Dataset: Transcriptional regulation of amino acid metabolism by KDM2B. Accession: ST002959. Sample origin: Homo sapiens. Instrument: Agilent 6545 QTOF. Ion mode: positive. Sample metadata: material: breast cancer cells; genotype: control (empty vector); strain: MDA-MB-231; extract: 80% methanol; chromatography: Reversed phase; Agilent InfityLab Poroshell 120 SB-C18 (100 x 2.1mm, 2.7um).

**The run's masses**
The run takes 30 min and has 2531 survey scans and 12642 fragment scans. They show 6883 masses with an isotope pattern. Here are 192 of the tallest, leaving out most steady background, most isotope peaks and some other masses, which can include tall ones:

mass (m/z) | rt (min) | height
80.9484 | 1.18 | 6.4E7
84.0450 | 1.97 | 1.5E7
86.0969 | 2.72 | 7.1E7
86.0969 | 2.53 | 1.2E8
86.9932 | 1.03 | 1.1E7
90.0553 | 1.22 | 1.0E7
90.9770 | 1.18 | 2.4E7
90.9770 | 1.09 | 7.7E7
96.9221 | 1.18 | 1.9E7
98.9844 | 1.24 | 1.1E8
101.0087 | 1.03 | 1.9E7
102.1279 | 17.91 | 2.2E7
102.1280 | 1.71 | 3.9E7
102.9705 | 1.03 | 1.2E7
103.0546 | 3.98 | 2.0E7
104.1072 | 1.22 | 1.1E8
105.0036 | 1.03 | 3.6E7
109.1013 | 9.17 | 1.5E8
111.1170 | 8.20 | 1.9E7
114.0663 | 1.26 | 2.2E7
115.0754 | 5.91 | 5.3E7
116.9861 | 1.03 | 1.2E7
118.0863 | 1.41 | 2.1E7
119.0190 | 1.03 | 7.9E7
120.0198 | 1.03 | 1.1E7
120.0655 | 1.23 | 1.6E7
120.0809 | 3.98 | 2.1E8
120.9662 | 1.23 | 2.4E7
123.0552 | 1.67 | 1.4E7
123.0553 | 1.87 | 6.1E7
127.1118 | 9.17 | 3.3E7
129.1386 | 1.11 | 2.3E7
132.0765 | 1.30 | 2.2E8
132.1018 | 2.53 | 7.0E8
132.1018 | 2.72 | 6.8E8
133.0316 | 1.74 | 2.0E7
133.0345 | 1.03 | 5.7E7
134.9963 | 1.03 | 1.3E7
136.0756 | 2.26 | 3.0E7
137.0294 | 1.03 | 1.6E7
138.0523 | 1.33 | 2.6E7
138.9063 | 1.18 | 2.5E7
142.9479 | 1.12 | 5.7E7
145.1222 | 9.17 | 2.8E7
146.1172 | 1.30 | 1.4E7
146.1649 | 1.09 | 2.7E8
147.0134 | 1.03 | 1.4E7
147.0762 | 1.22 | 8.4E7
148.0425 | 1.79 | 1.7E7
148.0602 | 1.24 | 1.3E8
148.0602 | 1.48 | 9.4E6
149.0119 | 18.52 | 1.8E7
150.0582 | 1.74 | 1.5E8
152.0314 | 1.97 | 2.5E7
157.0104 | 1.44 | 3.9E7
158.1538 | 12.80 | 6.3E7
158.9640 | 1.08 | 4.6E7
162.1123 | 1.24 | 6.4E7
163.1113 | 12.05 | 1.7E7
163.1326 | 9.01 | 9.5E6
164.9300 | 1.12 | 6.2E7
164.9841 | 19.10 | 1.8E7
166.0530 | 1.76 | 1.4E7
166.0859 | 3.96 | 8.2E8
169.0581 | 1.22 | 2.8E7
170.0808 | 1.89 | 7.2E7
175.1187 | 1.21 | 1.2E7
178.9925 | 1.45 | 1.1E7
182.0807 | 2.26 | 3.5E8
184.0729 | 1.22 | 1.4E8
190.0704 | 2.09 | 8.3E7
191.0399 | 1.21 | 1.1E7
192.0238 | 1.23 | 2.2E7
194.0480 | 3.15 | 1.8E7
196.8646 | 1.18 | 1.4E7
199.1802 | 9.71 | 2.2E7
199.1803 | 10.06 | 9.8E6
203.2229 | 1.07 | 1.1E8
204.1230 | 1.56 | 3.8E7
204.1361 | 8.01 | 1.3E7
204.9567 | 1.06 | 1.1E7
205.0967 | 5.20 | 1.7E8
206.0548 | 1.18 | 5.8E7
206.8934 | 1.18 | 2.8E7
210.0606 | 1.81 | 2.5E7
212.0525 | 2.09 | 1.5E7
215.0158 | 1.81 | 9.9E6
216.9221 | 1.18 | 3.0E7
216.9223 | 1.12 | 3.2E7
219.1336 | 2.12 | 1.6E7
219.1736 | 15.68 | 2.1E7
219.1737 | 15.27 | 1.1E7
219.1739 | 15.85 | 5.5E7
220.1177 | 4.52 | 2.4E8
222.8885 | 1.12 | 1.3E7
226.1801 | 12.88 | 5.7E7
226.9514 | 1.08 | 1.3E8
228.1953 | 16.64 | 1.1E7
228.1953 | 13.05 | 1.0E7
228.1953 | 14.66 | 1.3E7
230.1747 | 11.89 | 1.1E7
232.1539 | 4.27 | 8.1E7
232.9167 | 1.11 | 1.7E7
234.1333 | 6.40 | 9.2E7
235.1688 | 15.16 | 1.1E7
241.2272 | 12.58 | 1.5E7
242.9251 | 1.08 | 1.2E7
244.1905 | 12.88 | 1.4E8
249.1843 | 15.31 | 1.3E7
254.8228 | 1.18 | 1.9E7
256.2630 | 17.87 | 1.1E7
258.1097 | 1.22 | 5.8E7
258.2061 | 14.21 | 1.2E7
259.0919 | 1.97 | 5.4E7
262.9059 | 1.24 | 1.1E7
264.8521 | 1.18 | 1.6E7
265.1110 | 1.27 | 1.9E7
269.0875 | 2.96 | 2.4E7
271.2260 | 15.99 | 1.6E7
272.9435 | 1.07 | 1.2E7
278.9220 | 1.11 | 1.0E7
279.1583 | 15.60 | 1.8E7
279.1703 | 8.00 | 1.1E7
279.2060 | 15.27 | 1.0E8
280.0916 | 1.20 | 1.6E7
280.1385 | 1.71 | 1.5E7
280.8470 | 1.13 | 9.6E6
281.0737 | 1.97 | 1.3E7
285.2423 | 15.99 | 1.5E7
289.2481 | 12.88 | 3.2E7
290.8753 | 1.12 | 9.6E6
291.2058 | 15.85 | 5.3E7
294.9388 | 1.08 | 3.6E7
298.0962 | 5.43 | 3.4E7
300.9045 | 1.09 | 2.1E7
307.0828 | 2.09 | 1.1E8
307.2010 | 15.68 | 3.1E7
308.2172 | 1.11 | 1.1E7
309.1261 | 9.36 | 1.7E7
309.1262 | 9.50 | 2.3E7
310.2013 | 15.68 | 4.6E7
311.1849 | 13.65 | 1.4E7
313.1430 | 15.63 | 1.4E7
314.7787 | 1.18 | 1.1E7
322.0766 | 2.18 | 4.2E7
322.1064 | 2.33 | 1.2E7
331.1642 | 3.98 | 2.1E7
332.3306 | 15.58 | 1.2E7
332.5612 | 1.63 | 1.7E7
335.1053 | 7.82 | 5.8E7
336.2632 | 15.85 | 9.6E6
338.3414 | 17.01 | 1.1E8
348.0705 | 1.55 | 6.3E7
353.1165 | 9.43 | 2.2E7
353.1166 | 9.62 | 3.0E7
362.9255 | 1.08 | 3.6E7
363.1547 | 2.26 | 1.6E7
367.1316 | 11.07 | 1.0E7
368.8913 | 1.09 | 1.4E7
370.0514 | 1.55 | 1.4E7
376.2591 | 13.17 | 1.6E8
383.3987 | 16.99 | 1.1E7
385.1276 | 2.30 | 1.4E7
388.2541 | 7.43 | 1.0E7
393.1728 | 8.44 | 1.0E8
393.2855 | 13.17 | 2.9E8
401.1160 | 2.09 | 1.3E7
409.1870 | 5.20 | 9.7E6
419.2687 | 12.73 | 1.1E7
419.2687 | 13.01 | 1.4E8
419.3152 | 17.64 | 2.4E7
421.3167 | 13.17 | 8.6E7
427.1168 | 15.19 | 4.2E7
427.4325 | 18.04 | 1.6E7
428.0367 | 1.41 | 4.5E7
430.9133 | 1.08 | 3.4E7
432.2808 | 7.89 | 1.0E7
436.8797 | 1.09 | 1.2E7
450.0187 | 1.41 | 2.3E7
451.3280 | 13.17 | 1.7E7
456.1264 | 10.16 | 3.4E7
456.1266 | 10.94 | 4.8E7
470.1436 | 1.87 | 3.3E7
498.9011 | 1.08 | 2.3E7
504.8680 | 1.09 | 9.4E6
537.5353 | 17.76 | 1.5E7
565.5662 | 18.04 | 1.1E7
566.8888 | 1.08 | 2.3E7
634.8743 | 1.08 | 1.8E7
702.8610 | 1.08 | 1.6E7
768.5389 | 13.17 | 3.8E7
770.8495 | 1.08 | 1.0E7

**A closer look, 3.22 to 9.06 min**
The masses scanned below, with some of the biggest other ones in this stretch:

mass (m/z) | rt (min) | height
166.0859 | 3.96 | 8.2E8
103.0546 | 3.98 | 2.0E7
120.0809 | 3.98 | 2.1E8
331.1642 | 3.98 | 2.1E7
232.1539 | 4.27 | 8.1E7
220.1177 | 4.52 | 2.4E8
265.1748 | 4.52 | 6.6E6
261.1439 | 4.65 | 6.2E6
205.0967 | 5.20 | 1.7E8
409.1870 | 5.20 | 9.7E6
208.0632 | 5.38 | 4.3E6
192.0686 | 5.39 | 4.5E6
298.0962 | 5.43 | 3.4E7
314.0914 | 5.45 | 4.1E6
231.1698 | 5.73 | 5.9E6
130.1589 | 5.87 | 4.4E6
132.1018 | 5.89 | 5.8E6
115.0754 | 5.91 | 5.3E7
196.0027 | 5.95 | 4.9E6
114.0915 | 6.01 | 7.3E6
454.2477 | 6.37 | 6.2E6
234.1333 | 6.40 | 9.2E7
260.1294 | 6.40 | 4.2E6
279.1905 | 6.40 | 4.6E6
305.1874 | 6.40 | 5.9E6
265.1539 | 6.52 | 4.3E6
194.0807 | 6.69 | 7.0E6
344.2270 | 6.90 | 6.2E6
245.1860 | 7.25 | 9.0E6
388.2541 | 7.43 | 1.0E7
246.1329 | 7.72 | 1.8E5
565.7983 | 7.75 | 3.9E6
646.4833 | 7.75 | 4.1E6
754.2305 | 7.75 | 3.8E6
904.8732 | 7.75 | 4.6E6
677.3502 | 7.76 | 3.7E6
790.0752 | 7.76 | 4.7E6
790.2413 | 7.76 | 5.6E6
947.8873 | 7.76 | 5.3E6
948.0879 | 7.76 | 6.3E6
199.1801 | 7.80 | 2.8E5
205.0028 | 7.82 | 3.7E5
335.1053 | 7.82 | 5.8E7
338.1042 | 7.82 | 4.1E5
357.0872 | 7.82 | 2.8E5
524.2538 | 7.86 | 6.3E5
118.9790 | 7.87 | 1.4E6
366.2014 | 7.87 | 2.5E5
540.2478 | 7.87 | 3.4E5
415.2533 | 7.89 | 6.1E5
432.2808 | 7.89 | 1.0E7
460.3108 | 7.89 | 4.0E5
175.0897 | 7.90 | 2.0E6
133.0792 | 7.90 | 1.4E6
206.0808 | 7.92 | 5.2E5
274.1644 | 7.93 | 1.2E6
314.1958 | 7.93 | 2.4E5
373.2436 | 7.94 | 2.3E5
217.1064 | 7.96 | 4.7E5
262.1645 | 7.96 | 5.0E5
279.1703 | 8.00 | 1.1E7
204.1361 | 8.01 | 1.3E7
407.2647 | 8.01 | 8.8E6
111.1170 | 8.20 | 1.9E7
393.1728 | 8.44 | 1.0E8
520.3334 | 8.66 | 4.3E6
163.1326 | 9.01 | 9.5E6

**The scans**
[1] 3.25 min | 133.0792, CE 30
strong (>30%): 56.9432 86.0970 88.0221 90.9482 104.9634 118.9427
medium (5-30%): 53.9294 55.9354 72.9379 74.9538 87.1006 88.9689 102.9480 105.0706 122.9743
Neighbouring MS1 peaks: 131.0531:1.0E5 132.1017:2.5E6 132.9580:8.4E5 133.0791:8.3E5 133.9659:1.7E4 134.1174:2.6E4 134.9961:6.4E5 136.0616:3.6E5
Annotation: Ion formula probably C5H13N2S+. Much of the strong signal is not assigned to this ion. The spectrum may be mixed.

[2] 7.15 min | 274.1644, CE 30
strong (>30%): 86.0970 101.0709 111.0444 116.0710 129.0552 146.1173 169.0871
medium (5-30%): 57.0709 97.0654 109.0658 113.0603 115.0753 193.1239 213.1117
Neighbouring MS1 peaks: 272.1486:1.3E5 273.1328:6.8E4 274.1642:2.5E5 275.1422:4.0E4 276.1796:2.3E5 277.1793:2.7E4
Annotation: Ion formula probably C13H24NO5+.
Peaks: 193.1239 C12H17O2+; 169.0871 C9H13O3+; 146.1173 C7H16NO2+; 129.0552 C6H9O3+; 116.0710 C5H10NO2+; 115.0753 C6H11O2+; 113.0603 C6H9O2+; 111.0444 C6H7O2+; 109.0658 C7H9O+; 97.0654 C6H9O+; 86.0970 C5H12N+; 57.0709 C4H9+

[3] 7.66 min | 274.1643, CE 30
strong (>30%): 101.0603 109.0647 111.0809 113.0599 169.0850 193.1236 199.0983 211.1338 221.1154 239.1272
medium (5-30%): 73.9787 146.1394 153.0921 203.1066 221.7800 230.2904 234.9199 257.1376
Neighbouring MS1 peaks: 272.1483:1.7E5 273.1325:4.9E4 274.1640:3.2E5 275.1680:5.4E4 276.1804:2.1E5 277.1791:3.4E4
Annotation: Likely formula C13H20O5 ([M+NH4]+, ion C13H24NO5+).
Peaks: 211.1338 C12H19O3+; 203.1066 C13H15O2+; 193.1236 C12H17O2+; 153.0921 C9H13O2+; 113.0599 C6H9O2+; 111.0809 C7H11O+; 109.0647 C7H9O+; 101.0603 C5H9O2+

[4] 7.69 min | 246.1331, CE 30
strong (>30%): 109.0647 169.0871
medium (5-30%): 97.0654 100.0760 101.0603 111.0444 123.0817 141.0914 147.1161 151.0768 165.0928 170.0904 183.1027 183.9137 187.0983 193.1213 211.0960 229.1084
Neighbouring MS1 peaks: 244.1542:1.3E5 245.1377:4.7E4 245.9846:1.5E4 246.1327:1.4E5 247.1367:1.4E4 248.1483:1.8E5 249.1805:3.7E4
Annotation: Likely formula C11H16O5 ([M+NH4]+, ion C11H20NO5+).
Peaks: 229.1084 C11H17O5+; 183.1027 C10H15O3+; 169.0871 C9H13O3+; 151.0768 C9H11O2+; 141.0914 C8H13O2+; 123.0817 C8H11O+; 111.0444 C6H7O2+; 109.0647 C7H9O+; 101.0603 C5H9O2+; 97.0654 C6H9O+

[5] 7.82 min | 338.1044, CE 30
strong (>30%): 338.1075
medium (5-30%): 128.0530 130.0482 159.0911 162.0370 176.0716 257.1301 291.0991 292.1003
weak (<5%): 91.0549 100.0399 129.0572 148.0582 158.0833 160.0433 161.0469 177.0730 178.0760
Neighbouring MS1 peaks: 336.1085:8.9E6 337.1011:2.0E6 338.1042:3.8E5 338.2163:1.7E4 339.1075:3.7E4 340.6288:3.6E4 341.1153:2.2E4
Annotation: Fragments with one fitting formula: 100.0399 C4H6NO2+, 91.0549 C7H7+.

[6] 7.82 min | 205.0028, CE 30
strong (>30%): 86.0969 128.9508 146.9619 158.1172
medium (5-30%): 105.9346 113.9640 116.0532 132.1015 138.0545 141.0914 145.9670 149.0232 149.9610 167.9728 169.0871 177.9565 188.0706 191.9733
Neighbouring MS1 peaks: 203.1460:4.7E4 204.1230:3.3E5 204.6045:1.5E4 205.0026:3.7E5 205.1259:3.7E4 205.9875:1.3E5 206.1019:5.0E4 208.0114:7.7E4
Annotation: Likely iron adduct ion: FeC5H11NO4+.

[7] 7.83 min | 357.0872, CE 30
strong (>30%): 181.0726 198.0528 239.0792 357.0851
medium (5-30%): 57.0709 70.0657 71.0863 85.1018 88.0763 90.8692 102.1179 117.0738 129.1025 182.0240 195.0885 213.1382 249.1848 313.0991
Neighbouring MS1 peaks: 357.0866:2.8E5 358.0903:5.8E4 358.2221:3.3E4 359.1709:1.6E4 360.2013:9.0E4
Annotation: [M+Na]+ of C16H18N2O4S; a weak lead is Penicillin G, CC1(C)SC2C(NC(=O)Cc3ccccc3)C(=O)N2C1C(=O)O or something close to it. Class: Carboxylic acids and derivatives.
Peaks: 357.0851 C16H18N2NaO4S+ precursor; 313.0991 C15H18N2NaO2S+; 239.0792 C12H12N2NaO2+; 198.0528 C10H9NNaO2+; 129.1025 C6H13N2O+; 117.0738 C6H13S+; 88.0763 C4H10NO+; 85.1018 C6H13+; 71.0863 C5H11+; 70.0657 C4H8N+; 57.0709 C4H9+

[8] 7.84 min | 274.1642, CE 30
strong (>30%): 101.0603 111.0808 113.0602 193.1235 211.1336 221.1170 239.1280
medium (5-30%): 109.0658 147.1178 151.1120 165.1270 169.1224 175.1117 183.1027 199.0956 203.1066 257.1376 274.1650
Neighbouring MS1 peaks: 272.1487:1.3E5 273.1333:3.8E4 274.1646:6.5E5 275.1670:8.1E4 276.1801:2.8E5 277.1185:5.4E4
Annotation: Likely formula C13H20O5 ([M+NH4]+, ion C13H24NO5+).
Peaks: 274.1650 C13H24NO5+ precursor; 239.1280 C13H19O4+; 211.1336 C12H19O3+; 203.1066 C13H15O2+; 193.1235 C12H17O2+; 183.1027 C10H15O3+; 175.1117 C12H15O+; 169.1224 C10H17O2+; 151.1120 C10H15O+; 147.1178 C11H15+; 113.0602 C6H9O2+; 111.0808 C7H11O+; 109.0658 C7H9O+; 101.0603 C5H9O2+
Possible structures for C13H20O5 [M+NH4]+ (probability): 0.37 CC1CC(C)(C2OC(=O)C(C)C(O)C2C)OC1=O; 0.08 CC(=O)C1(C)CC2(O)CC(C)(C(C)=O)OC2(C)O1; 0.55 something else

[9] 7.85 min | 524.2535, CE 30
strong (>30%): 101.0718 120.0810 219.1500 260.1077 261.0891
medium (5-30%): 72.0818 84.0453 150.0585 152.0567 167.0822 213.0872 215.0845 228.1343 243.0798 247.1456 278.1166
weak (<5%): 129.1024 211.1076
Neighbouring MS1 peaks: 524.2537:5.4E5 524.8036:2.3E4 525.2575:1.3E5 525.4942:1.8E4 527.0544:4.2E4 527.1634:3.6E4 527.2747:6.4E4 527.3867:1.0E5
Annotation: Ion formula probably C24H38N5O6S+.
Peaks: 261.0891 C8H15N5O3S+•; 247.1456 C14H19N2O2+; 228.1343 C10H18N3O3+; 219.1500 C13H19N2O+; 213.0872 C9H13N2O4+; 167.0822 C8H11N2O2+; 150.0585 C5H12NO2S+; 120.0810 C8H10N+; 101.0718 C4H9N2O+; 84.0453 C4H6NO+; 72.0818 C4H10N+

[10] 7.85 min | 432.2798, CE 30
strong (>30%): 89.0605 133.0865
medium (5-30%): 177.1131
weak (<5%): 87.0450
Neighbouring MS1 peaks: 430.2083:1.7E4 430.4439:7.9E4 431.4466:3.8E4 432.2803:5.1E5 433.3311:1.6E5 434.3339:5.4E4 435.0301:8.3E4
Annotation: [M+NH4]+ of C18H38O10, probably Nonaethylene glycol, OCCOCCOCCOCCOCCOCCOCCOCCOCCO. Class: Organooxygen compounds.
Peaks: 177.1131 C8H17O4+ (*CCOCCOCCOCCO); 133.0865 C6H13O3+ (*CCOCCOCCO); 89.0605 C4H9O2+ (*CCOCCO); 87.0450 C4H7O2+
Possible structures for C18H38O10 [M+NH4]+ (probability): 0.87 Nonaethylene glycol, OCCOCCOCCOCCOCCOCCOCCOCCOCCO; 0.13 something else

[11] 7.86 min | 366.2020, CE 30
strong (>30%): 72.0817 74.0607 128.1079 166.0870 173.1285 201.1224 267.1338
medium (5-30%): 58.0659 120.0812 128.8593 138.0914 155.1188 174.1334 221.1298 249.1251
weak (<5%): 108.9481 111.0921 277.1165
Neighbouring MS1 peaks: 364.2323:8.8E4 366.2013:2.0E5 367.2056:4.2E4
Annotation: [M+H]+ of C18H27N3O5; a weak lead is Val-Thr-Phe, CC(C)C(N)C(=O)NC(C(=O)NC(Cc1ccccc1)C(=O)O)C(C)O or something close to it. Class: Polypeptides.
Peaks: 249.1251 C13H17N2O3+; 221.1298 C12H17N2O2+; 173.1285 C8H17N2O2+; 166.0870 C9H12NO2+; 155.1188 C8H15N2O+; 138.0914 C8H12NO+; 128.1079 C7H14NO+; 120.0812 C8H10N+; 111.0921 C6H11N2+; 74.0607 C3H8NO+; 72.0817 C4H10N+; 58.0659 C3H8N+

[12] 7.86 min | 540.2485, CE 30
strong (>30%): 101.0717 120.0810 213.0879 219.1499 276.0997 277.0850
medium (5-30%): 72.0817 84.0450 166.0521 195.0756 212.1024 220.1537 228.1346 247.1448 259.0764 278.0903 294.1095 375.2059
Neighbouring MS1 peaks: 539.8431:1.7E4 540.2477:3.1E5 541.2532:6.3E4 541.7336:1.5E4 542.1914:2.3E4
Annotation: Likely formula C24H37N5O7S ([M+H]+, ion C24H38N5O7S+).
Peaks: 294.1095 C13H16N3O5+; 276.0997 C13H14N3O4+; 247.1448 C14H19N2O2+; 228.1346 C10H18N3O3+; 219.1499 C13H19N2O+; 213.0879 C9H13N2O4+; 195.0756 C7H9N5O2+•; 120.0810 C8H10N+; 101.0717 C4H9N2O+; 84.0450 C4H6NO+; 72.0817 C4H10N+
Possible structures for C24H37N5O7S [M+H]+ (probability): 0.19 CC(C)C(NC(=O)C(N)Cc1ccccc1)C(=O)NC(CCC(N)=O)C(=O)NC(CCS(C)=O)C(=O)O (in silico); 0.81 something else

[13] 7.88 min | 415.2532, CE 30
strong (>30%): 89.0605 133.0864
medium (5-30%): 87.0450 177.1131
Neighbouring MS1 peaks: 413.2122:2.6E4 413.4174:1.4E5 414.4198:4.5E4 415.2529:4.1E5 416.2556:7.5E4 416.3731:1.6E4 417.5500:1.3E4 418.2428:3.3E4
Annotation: Appears at about the same time as scan 10, and the two masses fit one molecule, C18H38O10, as [M+NH4]+ there and [M+H]+ here. Formula C18H38O10, ion [M+H]+. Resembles Nonaethylene glycol (OCCOCCOCCOCCOCCOCCOCCOCCOCCO) but not peak for peak; possibly an isomer. Compound class: Organic oxygen compounds > Organooxygen compounds.
Peaks: 177.1131 C8H17O4+; 133.0864 C6H13O3+; 89.0605 C4H9O2+; 87.0450 C4H7O2+

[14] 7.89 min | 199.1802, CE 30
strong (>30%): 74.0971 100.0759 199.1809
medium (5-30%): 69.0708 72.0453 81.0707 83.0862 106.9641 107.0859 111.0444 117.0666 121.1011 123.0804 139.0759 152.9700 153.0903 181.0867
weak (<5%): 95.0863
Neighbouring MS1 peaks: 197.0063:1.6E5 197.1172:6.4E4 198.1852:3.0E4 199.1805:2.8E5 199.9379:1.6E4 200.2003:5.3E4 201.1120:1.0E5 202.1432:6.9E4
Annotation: Likely formula C11H22N2O ([M+H]+, ion C11H23N2O+). Class: Organic carbonic acids and derivatives.
Peaks: 199.1809 C11H23N2O+ precursor; 121.1011 C9H13+; 107.0859 C8H11+; 100.0759 C5H10NO+; 95.0863 C7H11+; 83.0862 C6H11+; 81.0707 C6H9+; 74.0971 C4H12N+; 72.0453 C3H6NO+; 69.0708 C5H9+
Possible structures for C11H22N2O [M+H]+ (probability): 0.16 3-cyclohexyl-1,1-diethylurea, CCN(CC)C(=O)NC1CCCCC1; 0.84 something else

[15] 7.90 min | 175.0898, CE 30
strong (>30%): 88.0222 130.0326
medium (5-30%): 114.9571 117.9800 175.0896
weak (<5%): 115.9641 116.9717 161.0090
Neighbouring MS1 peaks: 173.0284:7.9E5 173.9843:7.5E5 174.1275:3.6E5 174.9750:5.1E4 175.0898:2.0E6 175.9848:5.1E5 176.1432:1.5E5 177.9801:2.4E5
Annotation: Likely formula C7H14N2OS ([M+H]+, ion C7H15N2OS+).
Peaks: 175.0896 C7H15N2OS+ precursor; 130.0326 C5H8NOS+; 88.0222 C3H6NS+
Possible structures for C7H14N2OS [M+H]+ (probability): 0.37 N,N-dimethylmorpholine-4-carbothioamide, CN(C)C(=S)N1CCOCC1; 0.63 something else

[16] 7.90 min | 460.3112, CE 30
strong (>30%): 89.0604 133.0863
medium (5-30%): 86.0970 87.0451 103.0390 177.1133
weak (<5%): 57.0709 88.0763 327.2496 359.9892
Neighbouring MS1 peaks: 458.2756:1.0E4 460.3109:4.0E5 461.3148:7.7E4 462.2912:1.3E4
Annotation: Ion formula probably C20H46NO10+.
Peaks: 177.1133 C8H17O4+; 133.0863 C6H13O3+; 103.0390 C4H7O3+; 89.0604 C4H9O2+; 87.0451 C4H7O2+; 57.0709 C4H9+
Possible structures for C20H42O10 [M+NH4]+ (probability): 0.24 OCCOCCOCCOCCOCCCCOCCOCCOCCOCCO; 0.76 something else

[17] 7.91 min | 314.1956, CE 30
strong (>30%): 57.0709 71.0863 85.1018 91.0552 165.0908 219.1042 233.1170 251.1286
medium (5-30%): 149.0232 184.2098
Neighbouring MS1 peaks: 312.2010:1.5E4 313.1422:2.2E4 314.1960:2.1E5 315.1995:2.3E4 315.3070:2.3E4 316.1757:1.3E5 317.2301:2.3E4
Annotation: Composition C16H28NO5+; not identified further.
Peaks: 251.1286 C14H19O4+; 165.0908 C10H13O2+; 149.0232 C8H5O3+; 91.0552 C7H7+; 85.1018 C6H13+; 71.0863 C5H11+; 57.0709 C4H9+

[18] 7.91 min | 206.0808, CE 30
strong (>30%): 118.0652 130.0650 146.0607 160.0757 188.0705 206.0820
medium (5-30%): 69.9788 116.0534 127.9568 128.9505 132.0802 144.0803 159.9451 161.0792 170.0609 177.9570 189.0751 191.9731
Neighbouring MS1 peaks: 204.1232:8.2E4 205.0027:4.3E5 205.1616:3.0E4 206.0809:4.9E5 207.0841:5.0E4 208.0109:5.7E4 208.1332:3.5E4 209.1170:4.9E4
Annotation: [M+H]+ of C11H11NO3, probably Indolelactic acid, O=C(O)C(O)Cc1c[nH]c2ccccc12. Class: Indoles and derivatives.
Peaks: 206.0820 C11H12NO3+ precursor; 188.0705 C11H10NO2+; 170.0609 C11H8NO+; 160.0757 C10H10NO+; 146.0607 C9H8NO+; 144.0803 C10H10N+; 130.0650 C9H8N+ indolylmethyl (quinolinium); 118.0652 C8H8N+ (*c1c[nH]c2ccccc12)
Possible structures for C11H11NO3 [M+H]+ (probability): 0.88 Indolelactic acid, O=C(O)C(O)Cc1c[nH]c2ccccc12; 0.12 something else

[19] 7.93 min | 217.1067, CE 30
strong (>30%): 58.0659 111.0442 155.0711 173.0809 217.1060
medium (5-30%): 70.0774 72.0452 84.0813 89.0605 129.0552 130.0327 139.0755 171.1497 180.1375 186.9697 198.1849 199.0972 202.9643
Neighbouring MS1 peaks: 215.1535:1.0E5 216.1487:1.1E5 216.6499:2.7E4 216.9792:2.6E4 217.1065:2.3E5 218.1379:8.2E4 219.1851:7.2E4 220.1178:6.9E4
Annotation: Losses from the precursor: H2O to 199.0972. Fragments with one fitting formula: 155.0711 C8H11O3+, 129.0552 C6H9O3+, 111.0442 C6H7O2+, 89.0605 C4H9O2+, 84.0813 C5H10N+, 72.0452 C3H6NO+.

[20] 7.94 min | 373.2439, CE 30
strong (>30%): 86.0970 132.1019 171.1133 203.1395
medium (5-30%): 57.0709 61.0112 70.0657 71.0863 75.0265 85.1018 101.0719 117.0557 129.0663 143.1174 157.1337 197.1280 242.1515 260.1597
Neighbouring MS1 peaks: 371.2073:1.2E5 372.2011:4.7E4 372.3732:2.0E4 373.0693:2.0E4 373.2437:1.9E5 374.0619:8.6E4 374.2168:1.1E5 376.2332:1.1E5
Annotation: Likely formula C17H32N4O5 ([M+H]+, ion C17H33N4O5+). Class: Polypeptides.
Peaks: 242.1515 C11H20N3O3+; 203.1395 C9H19N2O3+; 171.1133 C8H15N2O2+; 157.1337 C8H17N2O+; 132.1019 C6H14NO2+; 129.0663 C5H9N2O2+; 117.0557 C5H9O3+; 101.0719 C4H9N2O+; 86.0970 C5H12N+; 85.1018 C6H13+; 71.0863 C5H11+; 70.0657 C4H8N+; 57.0709 C4H9+

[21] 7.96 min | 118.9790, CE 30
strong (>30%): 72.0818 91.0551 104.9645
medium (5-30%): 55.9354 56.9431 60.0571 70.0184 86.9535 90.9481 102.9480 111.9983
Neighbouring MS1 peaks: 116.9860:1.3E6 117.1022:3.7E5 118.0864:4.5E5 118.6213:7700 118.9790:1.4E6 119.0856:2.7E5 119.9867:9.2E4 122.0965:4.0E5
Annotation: Likely inorganic or metal-containing ion. This scan alone may not settle the call.

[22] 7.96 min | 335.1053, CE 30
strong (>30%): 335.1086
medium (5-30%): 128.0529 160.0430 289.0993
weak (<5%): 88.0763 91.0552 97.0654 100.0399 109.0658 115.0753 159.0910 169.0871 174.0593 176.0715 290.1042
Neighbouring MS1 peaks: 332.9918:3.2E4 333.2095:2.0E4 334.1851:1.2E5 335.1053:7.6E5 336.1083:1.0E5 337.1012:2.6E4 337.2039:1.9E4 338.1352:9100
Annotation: Comes out with scan 7, and the two masses fit one molecule, C16H18N2O4S, as [M+Na]+ there and [M+H]+ here. [M+H]+ of Penicillin G (C16H18N2O4S); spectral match. CC1(C)SC2C(NC(=O)Cc3ccccc3)C(=O)N2C1C(=O)O. Class: Organic acids and derivatives > Carboxylic acids and derivatives.
Peaks: 335.1086 C16H19N2O4S+ precursor; 176.0715 C10H10NO2+; 174.0593 C7H12NO2S+; 160.0430 C6H10NO2S+; 128.0529 C6H10NS+; 100.0399 C4H6NO2+

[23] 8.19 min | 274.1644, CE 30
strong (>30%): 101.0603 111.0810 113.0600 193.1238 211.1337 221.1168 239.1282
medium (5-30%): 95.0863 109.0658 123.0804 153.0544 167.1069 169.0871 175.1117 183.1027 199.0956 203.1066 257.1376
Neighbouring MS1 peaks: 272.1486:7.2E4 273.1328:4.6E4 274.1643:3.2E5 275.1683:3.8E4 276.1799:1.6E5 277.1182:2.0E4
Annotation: Likely formula C13H20O5 ([M+NH4]+, ion C13H24NO5+).
Peaks: 239.1282 C13H19O4+; 211.1337 C12H19O3+; 203.1066 C13H15O2+; 193.1238 C12H17O2+; 183.1027 C10H15O3+; 175.1117 C12H15O+; 169.0871 C9H13O3+; 167.1069 C10H15O2+; 123.0804 C8H11O+; 113.0600 C6H9O2+; 111.0810 C7H11O+; 109.0658 C7H9O+; 101.0603 C5H9O2+; 95.0863 C7H11+
Possible structures for C13H20O5 [M+NH4]+ (probability): 0.37 CC1CC(C)(C2OC(=O)C(C)C(O)C2C)OC1=O; 0.08 CC(=O)C1(C)CC2(O)CC(C)(C(C)=O)OC2(C)O1; 0.55 something else

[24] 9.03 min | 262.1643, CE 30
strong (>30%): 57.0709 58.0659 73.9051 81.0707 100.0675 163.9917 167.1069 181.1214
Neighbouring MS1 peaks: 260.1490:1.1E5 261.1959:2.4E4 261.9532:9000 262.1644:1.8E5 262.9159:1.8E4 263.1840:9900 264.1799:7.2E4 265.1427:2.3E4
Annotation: Ion formula probably C12H24NO5+.
Peaks: 167.1069 C10H15O2+; 81.0707 C6H9+; 58.0659 C3H8N+; 57.0709 C4H9+
Possible structures for C12H20O5 [M+NH4]+ (probability): 0.14 CCCC1OC(=O)C(O)CCC=CC(O)C1O; 0.86 something else

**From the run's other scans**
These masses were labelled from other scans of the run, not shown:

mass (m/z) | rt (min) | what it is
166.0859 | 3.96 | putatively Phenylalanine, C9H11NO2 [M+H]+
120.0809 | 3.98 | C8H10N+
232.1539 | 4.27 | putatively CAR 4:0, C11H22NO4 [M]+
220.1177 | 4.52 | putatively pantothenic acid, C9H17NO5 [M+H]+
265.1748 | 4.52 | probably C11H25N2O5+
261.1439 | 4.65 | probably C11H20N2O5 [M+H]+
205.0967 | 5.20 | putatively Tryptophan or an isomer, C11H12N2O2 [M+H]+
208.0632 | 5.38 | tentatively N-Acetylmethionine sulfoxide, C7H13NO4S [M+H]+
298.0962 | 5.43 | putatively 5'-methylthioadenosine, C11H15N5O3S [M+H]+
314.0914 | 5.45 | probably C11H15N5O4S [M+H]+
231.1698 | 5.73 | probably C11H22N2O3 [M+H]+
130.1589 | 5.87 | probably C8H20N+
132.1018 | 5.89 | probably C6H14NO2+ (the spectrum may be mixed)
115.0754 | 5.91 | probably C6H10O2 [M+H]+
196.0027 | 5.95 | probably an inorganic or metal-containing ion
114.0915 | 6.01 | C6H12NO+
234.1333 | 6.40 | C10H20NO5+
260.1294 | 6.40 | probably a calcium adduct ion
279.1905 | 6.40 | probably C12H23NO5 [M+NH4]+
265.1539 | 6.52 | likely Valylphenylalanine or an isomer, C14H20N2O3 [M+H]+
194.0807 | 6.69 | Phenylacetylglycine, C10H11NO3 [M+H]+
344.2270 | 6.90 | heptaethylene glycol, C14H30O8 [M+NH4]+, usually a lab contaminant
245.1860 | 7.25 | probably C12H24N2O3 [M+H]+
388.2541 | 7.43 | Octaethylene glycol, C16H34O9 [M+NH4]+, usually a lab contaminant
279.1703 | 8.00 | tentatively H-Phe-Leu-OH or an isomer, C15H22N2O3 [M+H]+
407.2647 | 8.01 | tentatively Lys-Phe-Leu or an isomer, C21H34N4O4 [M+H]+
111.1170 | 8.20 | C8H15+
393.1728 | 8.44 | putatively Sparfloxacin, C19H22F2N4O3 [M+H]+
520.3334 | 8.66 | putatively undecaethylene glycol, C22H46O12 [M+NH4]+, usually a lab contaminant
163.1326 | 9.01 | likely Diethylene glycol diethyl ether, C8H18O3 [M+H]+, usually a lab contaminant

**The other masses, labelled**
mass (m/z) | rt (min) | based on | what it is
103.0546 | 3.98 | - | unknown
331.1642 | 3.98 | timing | probably [2M+H]+ of the molecule that gives 166.0859 (putatively Phenylalanine)
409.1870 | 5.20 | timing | probably [2M+H]+ of the molecule that gives 205.0967 (putatively Tryptophan or an isomer)
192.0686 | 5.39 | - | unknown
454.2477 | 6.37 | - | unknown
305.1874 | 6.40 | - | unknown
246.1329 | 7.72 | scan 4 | probably C11H16O5 [M+NH4]+
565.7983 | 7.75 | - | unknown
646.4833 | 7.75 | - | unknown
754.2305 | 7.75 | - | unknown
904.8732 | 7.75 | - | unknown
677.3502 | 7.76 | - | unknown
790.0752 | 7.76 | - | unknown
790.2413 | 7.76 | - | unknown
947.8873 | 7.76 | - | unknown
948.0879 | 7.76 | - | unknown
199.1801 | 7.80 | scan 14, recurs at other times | probably C11H22N2O [M+H]+ (perhaps background, or a peak's tail)
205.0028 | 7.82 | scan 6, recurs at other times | probably an iron adduct ion (perhaps background, or a peak's tail)
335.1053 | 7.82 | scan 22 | putatively Penicillin G, C16H18N2O4S [M+H]+
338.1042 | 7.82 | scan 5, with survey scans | probably an isotope peak of 335.1053
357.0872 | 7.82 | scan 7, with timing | probably [M+Na]+ of the molecule that gives 335.1053 (putatively Penicillin G)
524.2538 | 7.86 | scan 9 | tentatively C24H38N5O6S+
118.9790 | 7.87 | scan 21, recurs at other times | probably an inorganic or metal-containing ion (perhaps background, or a peak's tail)
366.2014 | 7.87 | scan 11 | tentatively Val-Thr-Phe or an isomer, C18H27N3O5 [M+H]+
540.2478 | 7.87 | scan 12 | probably C24H37N5O7S [M+H]+
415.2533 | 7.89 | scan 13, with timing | probably [M+H]+ of the molecule that gives 432.2808 (likely Nonaethylene glycol), usually a lab contaminant
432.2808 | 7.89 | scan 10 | likely Nonaethylene glycol, C18H38O10 [M+NH4]+, usually a lab contaminant
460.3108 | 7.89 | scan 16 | tentatively C20H46NO10+
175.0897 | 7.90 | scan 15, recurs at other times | probably C7H14N2OS [M+H]+ (perhaps background, or a peak's tail)
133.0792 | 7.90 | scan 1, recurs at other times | tentatively C5H13N2S+ (the spectrum may be mixed) (perhaps background, or a peak's tail)
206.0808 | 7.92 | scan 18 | likely Indolelactic acid, C11H11NO3 [M+H]+
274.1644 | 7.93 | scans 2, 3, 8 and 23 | probably C13H20O5 [M+NH4]+
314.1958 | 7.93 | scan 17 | C16H28NO5+
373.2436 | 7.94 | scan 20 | probably C17H32N4O5 [M+H]+
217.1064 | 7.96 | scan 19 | unknown
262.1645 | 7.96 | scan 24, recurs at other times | tentatively C12H24NO5+ (perhaps background, or a peak's tail)
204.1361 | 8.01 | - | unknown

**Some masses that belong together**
- At 3.96 min, 2 masses probably come from one molecule, putatively Phenylalanine (C9H11NO2): 166.0859 [M+H]+ and 331.1642 [2M+H]+.
- At 5.20 min, 2 masses probably come from one molecule, putatively Tryptophan or an isomer (C11H12N2O2): 205.0967 [M+H]+ and 409.1870 [2M+H]+.
- At 7.82 min, 2 masses probably come from one molecule, putatively Penicillin G (C16H18N2O4S): 335.1053 [M+H]+ and 357.0872 [M+Na]+.
- At 7.89 min, 2 masses probably come from one molecule, likely Nonaethylene glycol (C18H38O10), usually a lab contaminant: 432.2808 [M+NH4]+ and 415.2533 [M+H]+.